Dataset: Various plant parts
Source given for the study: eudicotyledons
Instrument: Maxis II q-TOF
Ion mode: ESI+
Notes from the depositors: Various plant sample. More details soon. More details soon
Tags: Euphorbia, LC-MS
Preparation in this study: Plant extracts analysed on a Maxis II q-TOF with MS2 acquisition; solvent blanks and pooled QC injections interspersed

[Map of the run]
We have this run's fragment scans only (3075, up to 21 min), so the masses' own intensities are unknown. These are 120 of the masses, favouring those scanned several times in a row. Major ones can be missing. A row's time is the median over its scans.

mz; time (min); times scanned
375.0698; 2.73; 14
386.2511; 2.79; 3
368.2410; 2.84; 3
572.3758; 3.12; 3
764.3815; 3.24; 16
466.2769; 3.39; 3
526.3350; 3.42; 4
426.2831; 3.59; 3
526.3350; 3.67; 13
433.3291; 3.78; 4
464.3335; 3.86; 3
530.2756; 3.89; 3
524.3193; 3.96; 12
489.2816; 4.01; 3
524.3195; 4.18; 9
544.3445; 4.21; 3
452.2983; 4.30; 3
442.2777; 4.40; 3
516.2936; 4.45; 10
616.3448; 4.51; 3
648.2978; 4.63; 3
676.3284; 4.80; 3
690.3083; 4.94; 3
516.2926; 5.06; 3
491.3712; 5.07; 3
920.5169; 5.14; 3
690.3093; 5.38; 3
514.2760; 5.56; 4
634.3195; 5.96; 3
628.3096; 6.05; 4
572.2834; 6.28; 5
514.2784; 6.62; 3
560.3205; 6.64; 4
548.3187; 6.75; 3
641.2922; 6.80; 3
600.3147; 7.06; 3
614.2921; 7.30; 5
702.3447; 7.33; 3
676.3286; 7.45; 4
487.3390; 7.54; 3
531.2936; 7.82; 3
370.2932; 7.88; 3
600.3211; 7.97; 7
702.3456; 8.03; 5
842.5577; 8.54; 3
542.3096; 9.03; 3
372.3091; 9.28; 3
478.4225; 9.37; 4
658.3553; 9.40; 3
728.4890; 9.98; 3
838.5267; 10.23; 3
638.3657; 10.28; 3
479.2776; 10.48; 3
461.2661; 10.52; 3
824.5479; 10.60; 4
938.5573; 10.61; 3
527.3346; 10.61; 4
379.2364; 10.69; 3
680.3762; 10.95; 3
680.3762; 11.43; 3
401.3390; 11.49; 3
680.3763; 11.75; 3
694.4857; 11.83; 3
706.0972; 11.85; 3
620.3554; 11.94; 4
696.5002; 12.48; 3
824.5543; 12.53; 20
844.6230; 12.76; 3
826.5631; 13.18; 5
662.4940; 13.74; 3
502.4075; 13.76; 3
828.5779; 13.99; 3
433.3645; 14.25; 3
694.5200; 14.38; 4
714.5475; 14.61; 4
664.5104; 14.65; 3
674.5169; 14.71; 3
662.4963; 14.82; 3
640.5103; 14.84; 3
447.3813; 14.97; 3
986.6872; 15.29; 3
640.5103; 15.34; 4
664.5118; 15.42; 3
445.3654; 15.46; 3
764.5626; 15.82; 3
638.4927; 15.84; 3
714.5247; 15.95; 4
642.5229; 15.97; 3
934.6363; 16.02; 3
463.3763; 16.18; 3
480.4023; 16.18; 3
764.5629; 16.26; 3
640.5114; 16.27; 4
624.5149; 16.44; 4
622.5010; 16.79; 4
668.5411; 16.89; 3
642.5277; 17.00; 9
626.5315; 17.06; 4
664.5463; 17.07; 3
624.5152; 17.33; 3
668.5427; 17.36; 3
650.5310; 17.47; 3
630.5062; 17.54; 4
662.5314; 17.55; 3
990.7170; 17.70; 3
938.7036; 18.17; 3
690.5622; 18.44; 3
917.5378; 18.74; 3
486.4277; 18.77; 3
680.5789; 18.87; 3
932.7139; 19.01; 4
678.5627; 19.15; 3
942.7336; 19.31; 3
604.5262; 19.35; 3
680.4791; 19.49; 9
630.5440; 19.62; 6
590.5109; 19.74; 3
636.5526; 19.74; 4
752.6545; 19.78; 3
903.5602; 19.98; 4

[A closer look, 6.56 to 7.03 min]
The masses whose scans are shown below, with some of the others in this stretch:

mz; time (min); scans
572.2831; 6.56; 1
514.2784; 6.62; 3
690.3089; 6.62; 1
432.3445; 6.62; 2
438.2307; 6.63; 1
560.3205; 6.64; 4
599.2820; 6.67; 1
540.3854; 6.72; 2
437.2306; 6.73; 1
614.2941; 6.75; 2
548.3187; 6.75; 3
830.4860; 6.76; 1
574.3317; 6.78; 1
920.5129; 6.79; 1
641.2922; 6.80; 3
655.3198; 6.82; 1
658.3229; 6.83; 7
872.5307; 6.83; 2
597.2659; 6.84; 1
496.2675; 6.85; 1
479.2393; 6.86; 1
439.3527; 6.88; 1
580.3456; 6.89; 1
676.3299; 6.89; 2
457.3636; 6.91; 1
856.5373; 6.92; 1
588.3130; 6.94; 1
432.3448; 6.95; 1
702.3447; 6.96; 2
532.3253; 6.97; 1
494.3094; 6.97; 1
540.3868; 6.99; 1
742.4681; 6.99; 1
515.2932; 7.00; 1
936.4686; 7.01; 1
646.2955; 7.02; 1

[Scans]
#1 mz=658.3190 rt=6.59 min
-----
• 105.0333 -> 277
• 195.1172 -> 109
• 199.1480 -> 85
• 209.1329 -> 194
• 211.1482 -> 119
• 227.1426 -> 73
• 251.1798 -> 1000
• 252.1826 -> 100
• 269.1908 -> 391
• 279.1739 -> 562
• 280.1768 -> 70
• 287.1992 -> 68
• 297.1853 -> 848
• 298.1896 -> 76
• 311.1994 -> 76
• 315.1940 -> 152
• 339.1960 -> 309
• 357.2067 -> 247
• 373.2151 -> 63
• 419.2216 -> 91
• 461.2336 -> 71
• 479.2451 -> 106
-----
Ion C35H48NO11+, likely [M+NH4]+ of C35H44O11; structure open. (p = 0.96).
Fragment ions:
- 105.0333 C7H5O+
- 195.1172 C15H15+
- 199.1480 C15H19+
- 209.1329 C16H17+
- 211.1482 C16H19+
- 227.1426 C16H19O+
- 251.1798 C19H23+
- 269.1908 C19H25O+
- 279.1739 C20H23O+
- 287.1992 C19H27O2+
- 297.1853 C20H25O2+
- 311.1994 C21H27O2+
- 315.1940 C20H27O3+
- 339.1960 C22H27O3+
- 357.2067 C22H29O4+
- 373.2151 C26H29O2+
- 419.2216 C27H31O4+
- 479.2451 C22H39O11+ (C13H9N lost)

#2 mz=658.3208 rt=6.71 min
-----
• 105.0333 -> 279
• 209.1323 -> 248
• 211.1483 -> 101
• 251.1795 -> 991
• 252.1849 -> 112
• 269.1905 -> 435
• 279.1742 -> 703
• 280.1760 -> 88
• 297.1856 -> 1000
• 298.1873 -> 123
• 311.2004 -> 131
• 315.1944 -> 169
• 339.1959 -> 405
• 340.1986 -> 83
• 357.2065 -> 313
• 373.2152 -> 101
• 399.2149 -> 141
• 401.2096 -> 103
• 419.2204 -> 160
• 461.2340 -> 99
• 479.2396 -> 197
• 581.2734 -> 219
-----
Ion C35H48NO11+, likely [M+NH4]+ of C35H44O11; structure open. (p = 0.97).
Fragment ions:
- 105.0333 C7H5O+
- 209.1323 C16H17+
- 211.1483 C16H19+
- 251.1795 C19H23+
- 269.1905 C19H25O+
- 279.1742 C20H23O+
- 297.1856 C20H25O2+
- 311.2004 C21H27O2+
- 315.1944 C20H27O3+
- 339.1959 C22H27O3+
- 357.2065 C22H29O4+
- 373.2152 C26H29O2+
- 399.2149 C24H31O5+
- 401.2096 C27H29O3+
- 419.2204 C27H31O4+
- 479.2396 C29H35O6+ (C6H13NO5 lost)
- 581.2734 C33H41O9+ (C2H7NO2 lost)

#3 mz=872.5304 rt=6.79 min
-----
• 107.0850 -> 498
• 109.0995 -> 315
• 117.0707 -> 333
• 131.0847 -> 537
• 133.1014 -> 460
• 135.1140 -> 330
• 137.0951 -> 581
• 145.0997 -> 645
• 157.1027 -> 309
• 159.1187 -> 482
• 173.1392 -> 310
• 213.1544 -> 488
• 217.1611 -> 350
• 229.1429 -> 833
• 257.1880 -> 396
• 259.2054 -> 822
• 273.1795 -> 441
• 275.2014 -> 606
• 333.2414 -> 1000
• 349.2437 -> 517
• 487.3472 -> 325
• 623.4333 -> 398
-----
By mass alone: 131.0847 C10H11+, 107.0850 C8H11+.

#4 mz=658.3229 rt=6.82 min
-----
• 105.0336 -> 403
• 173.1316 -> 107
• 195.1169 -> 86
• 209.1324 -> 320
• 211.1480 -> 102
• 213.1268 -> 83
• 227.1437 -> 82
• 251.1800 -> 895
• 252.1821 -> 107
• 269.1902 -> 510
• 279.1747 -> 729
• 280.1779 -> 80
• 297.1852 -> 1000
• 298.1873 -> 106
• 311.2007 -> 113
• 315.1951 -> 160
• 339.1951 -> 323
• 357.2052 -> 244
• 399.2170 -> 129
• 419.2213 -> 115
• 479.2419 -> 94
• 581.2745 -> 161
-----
Ion C35H48NO11+, likely [M+NH4]+ of C35H44O11; structure open. (p = 0.97).
Fragment ions:
- 105.0336 C7H5O+
- 173.1316 C13H17+
- 195.1169 C15H15+
- 209.1324 C16H17+
- 211.1480 C16H19+
- 213.1268 C15H17O+
- 227.1437 C16H19O+
- 251.1800 C19H23+
- 269.1902 C19H25O+
- 279.1747 C20H23O+
- 297.1852 C20H25O2+
- 311.2007 C21H27O2+
- 315.1951 C20H27O3+
- 339.1951 C22H27O3+
- 357.2052 C22H29O4+
- 399.2170 C24H31O5+
- 419.2213 C27H31O4+
- 479.2419 C29H35O6+ (C6H13NO5 lost)
- 581.2745 C33H41O9+ (C2H7NO2 lost)

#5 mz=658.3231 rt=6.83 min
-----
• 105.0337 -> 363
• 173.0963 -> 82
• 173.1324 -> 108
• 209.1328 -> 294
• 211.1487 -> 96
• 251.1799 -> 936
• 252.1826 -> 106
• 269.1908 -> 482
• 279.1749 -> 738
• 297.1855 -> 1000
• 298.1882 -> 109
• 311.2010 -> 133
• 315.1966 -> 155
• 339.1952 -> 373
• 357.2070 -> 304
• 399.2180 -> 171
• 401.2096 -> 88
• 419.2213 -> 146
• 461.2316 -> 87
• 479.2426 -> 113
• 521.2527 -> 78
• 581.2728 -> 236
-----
Ion formula C35H48NO11+; adduct and structure open. (p = 0.98).
Fragment ions:
- 105.0337 C7H5O+
- 173.0963 C12H13O+
- 173.1324 C13H17+
- 209.1328 C16H17+
- 211.1487 C16H19+
- 251.1799 C19H23+
- 269.1908 C19H25O+
- 279.1749 C20H23O+
- 297.1855 C20H25O2+
- 311.2010 C21H27O2+
- 315.1966 C23H25N+•
- 339.1952 C22H27O3+
- 401.2096 C27H29O3+
- 419.2213 C27H31O4+
- 461.2316 C29H33O5+ (C6H15NO6 lost)
- 479.2426 C29H35O6+ (C6H13NO5 lost)
- 521.2527 C31H37O7+ (C4H11NO4 lost)
- 581.2728 C33H41O9+ (C2H7NO2 lost)

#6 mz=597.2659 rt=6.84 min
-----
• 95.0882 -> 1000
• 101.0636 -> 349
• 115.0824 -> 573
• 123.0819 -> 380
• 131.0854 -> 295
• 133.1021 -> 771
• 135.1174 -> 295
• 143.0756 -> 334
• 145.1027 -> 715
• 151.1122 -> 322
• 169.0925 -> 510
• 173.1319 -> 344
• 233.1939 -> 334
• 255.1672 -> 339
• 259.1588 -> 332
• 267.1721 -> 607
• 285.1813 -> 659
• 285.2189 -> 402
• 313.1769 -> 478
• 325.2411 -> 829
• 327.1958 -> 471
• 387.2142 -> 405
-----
Ion formula probably C33H41O10+. This ion alone may not settle the call. Much of the strong signal is not assigned to this ion.

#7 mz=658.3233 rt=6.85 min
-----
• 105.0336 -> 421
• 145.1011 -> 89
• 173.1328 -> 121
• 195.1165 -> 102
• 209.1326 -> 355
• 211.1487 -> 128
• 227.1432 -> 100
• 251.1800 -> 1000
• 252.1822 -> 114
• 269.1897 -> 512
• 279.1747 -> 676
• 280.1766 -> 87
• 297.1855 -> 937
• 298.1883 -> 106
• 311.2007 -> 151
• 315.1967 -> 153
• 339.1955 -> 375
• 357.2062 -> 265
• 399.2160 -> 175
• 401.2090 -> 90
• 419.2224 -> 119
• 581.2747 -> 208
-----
By mass alone: 173.1328 C13H17+.

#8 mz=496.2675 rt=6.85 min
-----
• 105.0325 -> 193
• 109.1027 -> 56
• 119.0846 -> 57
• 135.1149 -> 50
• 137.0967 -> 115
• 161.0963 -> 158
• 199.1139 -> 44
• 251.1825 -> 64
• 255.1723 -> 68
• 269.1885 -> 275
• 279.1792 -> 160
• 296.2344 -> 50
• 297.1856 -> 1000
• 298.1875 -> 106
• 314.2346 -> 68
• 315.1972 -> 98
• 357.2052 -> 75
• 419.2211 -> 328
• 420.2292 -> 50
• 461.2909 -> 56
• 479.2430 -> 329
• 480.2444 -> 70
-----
Ion C29H38NO6+, likely [M+NH4]+ of C29H34O6; structure open. (p = 0.89). Likely class: Prenol lipids.
Possible structures for C29H34O6 [M+NH4]+ (probability):
- CC(=O)OC1C(C)=CC2(OC(=O)c3ccccc3)C(=O)C(C)=CC3C(CCC4(C)OC4C12)C3(C)C, p=0.11
- CC(=O)OC1C(C)=CC23C(=O)C(C=C(C)C(OC(=O)c4ccccc4)C12O)C1C(CC3C)C1(C)C, p=0.05
- something else, p=0.84
Fragment ions:
- 105.0325 C7H5O+
- 119.0846 C9H11+
- 137.0967 C9H13O+
- 161.0963 C11H13O+
- 255.1723 C18H23O+
- 269.1885 C19H25O+
- 279.1792 C13H27O6+
- 297.1856 C20H25O2+ (C9H13NO4 lost)
- 357.2052 C22H29O4+ (C7H9NO2 lost)
- 419.2211 C27H31O4+ (C2H7NO2 lost)
- 479.2430 C29H35O6+ (NH3 lost)

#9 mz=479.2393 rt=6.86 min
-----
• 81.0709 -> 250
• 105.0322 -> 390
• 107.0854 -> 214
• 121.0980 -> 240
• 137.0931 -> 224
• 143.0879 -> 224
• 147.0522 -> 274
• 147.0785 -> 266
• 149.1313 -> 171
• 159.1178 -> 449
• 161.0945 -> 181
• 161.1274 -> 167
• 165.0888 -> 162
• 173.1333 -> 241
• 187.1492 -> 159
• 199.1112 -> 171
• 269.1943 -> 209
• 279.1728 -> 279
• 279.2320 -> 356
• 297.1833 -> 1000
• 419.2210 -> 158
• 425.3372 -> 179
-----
Ion formula C29H35O6+; adduct and structure open. A better scan would help confirm this.

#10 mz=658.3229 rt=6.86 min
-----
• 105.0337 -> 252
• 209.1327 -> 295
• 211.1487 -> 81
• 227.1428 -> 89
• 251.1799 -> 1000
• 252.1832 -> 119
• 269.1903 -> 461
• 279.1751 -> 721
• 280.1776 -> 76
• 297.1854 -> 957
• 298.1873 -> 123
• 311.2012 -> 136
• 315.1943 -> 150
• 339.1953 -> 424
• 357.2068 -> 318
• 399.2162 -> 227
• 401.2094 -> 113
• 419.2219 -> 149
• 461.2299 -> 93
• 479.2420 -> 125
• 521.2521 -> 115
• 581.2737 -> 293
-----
Ion C35H48NO11+, likely [M+NH4]+ of C35H44O11; structure open. (p = 0.97).
Fragment ions:
- 105.0337 C7H5O+
- 209.1327 C16H17+
- 211.1487 C16H19+
- 227.1428 C16H19O+
- 251.1799 C19H23+
- 269.1903 C19H25O+
- 279.1751 C20H23O+
- 297.1854 C20H25O2+
- 311.2012 C21H27O2+
- 315.1943 C20H27O3+
- 339.1953 C22H27O3+
- 357.2068 C22H29O4+
- 399.2162 C24H31O5+
- 401.2094 C27H29O3+
- 419.2219 C27H31O4+
- 461.2299 C29H33O5+ (C6H15NO6 lost)
- 479.2420 C29H35O6+ (C6H13NO5 lost)
- 521.2521 C31H37O7+ (C4H11NO4 lost)
- 581.2737 C33H41O9+ (C2H7NO2 lost)

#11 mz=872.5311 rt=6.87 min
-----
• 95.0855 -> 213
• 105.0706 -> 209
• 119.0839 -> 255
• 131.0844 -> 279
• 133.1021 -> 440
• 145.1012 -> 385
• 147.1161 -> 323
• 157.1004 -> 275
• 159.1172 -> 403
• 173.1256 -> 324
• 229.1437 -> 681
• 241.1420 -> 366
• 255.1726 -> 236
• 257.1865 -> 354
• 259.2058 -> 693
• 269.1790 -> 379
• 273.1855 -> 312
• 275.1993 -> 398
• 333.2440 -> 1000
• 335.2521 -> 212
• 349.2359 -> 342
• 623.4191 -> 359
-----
By mass alone: 157.1004 C12H13+, 131.0844 C10H11+, 95.0855 C7H11+.

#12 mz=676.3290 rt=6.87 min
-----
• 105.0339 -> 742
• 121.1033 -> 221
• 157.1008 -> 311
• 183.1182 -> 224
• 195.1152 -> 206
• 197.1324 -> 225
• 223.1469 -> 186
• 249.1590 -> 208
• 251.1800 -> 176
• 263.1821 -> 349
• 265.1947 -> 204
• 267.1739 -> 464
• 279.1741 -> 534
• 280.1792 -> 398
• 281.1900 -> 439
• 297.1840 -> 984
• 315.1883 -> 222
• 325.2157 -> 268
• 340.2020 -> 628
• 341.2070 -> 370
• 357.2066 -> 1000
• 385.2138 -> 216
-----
By mass alone: 157.1008 C12H13+.

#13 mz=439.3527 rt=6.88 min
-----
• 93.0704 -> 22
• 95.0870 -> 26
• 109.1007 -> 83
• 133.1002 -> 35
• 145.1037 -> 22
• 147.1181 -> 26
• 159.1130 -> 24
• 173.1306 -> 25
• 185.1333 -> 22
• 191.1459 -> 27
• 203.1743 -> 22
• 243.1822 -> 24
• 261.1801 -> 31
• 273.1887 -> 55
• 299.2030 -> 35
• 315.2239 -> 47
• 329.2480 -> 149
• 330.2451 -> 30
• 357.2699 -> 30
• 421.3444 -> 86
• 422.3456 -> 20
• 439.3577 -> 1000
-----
Ion formula C30H47O2+; adduct and structure open.

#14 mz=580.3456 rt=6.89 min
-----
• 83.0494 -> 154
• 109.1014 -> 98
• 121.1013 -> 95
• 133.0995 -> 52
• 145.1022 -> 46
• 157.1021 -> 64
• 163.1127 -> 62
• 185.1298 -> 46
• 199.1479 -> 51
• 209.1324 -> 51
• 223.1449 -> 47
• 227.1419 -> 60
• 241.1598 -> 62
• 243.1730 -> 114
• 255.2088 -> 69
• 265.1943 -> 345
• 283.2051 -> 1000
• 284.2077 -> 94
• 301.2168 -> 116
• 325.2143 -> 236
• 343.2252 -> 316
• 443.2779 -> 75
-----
Ion formula probably C31H50NO9+. (p = 0.57). Likely class: Prenol lipids.
Possible structures for C31H46O9 [M+NH4]+ (probability):
- Yunnanxane, C=C1C(OC(C)=O)CCC2(C)CC(OC(C)=O)C3=C(C)CC(OC(=O)C(C)C(C)O)C(C(OC(C)=O)C12)C3(C)C, p=0.20
- something else, p=0.80
Fragment ions:
- 83.0494 C5H7O+
- 109.1014 C8H13+
- 199.1479 C15H19+
- 209.1324 C16H17+
- 227.1419 C16H19O+
- 243.1730 C17H23O+
- 255.2088 C19H27+
- 265.1943 C20H25+
- 283.2051 C20H27O+
- 301.2168 C20H29O2+
- 325.2143 C22H29O2+
- 343.2252 C22H31O3+
- 443.2779 C27H39O5+ (C4H11NO4 lost)

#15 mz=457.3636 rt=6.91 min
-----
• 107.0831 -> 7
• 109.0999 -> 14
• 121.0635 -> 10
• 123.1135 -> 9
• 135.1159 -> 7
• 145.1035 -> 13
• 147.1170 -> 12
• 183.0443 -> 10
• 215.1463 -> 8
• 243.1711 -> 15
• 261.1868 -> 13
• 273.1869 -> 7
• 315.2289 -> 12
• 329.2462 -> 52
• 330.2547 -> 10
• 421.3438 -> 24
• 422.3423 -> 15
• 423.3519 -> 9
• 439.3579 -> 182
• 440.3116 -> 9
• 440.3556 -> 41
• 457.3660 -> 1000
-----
Ion C30H49O3+, likely [M+H]+ of C30H48O3; structure open. (p = 0.80).
Fragment ions:
- 109.0999 C8H13+
- 121.0635 C8H9O+
- 329.2462 C22H33O2+ (C8H16O lost)
- 421.3438 C30H45O+ (2 H2O lost)
- 439.3579 C30H47O2+ (H2O lost)
- 457.3660 C30H49O3+ (precursor)

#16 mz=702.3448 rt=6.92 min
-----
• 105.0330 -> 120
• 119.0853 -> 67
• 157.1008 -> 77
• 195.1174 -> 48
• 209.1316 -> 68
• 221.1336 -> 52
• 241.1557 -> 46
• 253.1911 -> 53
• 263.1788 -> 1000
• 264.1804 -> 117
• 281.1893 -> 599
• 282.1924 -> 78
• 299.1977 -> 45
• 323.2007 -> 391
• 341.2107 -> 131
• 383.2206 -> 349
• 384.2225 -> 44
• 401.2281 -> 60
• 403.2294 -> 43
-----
Ion C37H52NO12+, likely [M+NH4]+ of C37H48O12; structure open. (p = 0.97).
Fragment ions:
- 105.0330 C7H5O+
- 119.0853 C9H11+
- 157.1008 C12H13+
- 195.1174 C15H15+
- 209.1316 C16H17+
- 263.1788 C20H23+
- 281.1893 C20H25O+
- 323.2007 C22H27O2+
- 341.2107 C22H29O3+
- 383.2206 C24H31O4+
- 403.2294 C20H35O8+

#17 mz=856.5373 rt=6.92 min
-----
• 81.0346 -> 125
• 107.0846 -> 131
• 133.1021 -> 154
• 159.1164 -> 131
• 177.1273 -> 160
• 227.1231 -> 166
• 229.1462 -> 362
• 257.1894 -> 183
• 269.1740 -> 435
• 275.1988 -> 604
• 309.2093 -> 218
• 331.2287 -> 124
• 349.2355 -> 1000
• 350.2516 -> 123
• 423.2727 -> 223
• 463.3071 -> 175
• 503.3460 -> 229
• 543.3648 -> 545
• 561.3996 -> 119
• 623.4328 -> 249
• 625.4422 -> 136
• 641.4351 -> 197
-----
By mass alone: 107.0846 C8H11+.

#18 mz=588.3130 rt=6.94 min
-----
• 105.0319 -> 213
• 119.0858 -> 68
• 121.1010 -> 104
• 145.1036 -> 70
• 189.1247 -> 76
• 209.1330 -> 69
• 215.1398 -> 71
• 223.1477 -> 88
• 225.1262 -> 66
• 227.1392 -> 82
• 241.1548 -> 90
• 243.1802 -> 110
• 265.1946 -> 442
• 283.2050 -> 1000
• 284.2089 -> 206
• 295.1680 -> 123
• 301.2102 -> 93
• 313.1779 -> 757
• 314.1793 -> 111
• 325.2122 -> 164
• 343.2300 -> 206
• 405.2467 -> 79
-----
Ion formula probably C32H46NO9+. (p = 0.58).
Fragment ions:
- 119.0858 C9H11+
- 209.1330 C16H17+
- 223.1477 C17H19+
- 225.1262 C16H17O+
- 265.1946 C20H25+
- 283.2050 C20H27O+
- 295.1680 C20H23O2+
- 313.1779 C20H25O3+
- 343.2300 C25H29N+•
- 405.2467 C20H37O8+ (C12H9NO lost)

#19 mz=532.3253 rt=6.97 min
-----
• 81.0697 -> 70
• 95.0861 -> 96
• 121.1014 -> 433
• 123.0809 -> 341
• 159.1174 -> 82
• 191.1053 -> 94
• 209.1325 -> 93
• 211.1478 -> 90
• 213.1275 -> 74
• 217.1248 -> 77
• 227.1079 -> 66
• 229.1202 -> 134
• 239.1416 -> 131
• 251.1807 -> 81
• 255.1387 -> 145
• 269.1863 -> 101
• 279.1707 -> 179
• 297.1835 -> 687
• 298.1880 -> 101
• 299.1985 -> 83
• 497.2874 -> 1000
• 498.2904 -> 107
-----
By mass alone: 123.0809 C8H11O+, 95.0861 C7H11+, 81.0697 C6H9+.

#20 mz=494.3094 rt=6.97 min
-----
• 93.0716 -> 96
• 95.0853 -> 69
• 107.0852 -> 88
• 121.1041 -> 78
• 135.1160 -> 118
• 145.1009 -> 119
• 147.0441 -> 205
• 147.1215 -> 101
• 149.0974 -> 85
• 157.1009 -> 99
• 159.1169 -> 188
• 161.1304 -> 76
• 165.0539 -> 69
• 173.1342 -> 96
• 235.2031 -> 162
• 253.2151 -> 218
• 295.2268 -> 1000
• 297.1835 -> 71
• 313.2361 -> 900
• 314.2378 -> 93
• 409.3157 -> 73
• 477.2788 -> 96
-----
Ion formula probably C27H44NO7+. (p = 0.57).
Fragment ions:
- 95.0853 C7H11+
- 107.0852 C8H11+
- 147.0441 C9H7O2+
- 157.1009 C12H13+
- 165.0539 C9H9O3+
- 253.2151 C16H29O2+
- 295.2268 C18H31O3+ (C9H13NO4 lost)
- 313.2361 C18H33O4+ (C9H11NO3 lost)

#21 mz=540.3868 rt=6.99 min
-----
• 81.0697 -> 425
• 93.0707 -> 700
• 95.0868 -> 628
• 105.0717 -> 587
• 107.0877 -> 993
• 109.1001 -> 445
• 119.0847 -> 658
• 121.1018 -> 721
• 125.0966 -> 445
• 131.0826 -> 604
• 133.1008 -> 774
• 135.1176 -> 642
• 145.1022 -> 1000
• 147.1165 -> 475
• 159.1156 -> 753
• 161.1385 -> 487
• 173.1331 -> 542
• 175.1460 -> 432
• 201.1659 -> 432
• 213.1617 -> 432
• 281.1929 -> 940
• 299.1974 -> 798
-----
Ion formula probably C30H54NO7+. A better scan would help confirm this.

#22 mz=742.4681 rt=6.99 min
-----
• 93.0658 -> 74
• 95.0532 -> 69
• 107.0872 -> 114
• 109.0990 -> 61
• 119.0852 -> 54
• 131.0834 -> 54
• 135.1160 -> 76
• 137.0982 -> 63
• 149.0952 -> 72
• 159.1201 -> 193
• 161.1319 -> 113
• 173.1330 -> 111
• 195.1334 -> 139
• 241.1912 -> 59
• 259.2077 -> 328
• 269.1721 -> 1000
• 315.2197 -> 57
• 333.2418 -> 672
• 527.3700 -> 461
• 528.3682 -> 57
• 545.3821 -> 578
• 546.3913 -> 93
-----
By mass alone: 173.1330 C13H17+, 119.0852 C9H11+.

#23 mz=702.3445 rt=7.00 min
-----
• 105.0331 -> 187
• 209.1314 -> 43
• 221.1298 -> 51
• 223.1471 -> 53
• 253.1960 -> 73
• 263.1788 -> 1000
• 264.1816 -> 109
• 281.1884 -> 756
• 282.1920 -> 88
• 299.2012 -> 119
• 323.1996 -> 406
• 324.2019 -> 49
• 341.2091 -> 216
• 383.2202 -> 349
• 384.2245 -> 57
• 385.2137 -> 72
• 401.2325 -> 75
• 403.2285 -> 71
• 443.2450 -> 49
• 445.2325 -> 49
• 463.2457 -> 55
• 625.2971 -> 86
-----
Ion C37H52NO12+, likely [M+NH4]+ of C37H48O12; structure open. (p = 0.99).
Fragment ions:
- 105.0331 C7H5O+
- 209.1314 C16H17+
- 223.1471 C17H19+
- 263.1788 C20H23+
- 281.1884 C20H25O+
- 299.2012 C20H27O2+
- 323.1996 C22H27O2+
- 341.2091 C22H29O3+
- 383.2202 C24H31O4+
- 385.2137 C27H29O2+
- 401.2325 C24H33O5+
- 463.2457 C29H35O5+
- 625.2971 C35H45O10+ (C2H7NO2 lost)

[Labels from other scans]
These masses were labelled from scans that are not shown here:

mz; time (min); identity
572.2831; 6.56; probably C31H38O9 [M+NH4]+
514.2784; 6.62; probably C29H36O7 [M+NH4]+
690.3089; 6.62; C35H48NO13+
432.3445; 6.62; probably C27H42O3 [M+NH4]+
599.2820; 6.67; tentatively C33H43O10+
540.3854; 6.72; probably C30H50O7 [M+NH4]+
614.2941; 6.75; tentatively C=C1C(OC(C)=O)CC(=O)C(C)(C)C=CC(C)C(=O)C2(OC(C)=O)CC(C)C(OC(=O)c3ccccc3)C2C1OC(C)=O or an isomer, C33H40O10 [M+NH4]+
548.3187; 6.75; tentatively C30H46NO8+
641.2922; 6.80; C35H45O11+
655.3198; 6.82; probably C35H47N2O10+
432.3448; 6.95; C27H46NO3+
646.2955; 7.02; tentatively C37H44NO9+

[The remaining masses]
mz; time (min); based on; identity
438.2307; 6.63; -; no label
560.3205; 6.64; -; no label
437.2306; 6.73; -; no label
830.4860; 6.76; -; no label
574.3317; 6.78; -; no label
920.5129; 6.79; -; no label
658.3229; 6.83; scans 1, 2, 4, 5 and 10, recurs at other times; probably C35H44O11 [M+NH4]+ (perhaps background, or a peak's tail)
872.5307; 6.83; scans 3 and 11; no label
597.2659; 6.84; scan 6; tentatively C33H41O10+ (the spectrum may be mixed)
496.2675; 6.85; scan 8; probably C29H34O6 [M+NH4]+
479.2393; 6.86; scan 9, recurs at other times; probably C29H35O6+ (perhaps background, or a peak's tail)
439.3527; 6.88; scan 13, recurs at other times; probably C30H47O2+ (perhaps background, or a peak's tail)
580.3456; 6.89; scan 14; tentatively C31H50NO9+
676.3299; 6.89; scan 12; no label
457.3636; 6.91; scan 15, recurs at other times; probably C30H48O3 [M+H]+ (perhaps background, or a peak's tail)
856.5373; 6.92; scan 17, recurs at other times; no label (perhaps background, or a peak's tail)
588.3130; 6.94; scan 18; tentatively C32H46NO9+
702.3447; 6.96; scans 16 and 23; probably C37H48O12 [M+NH4]+
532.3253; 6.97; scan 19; no label
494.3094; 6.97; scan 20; tentatively C27H44NO7+
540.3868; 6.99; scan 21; tentatively C30H54NO7+
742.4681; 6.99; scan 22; no label
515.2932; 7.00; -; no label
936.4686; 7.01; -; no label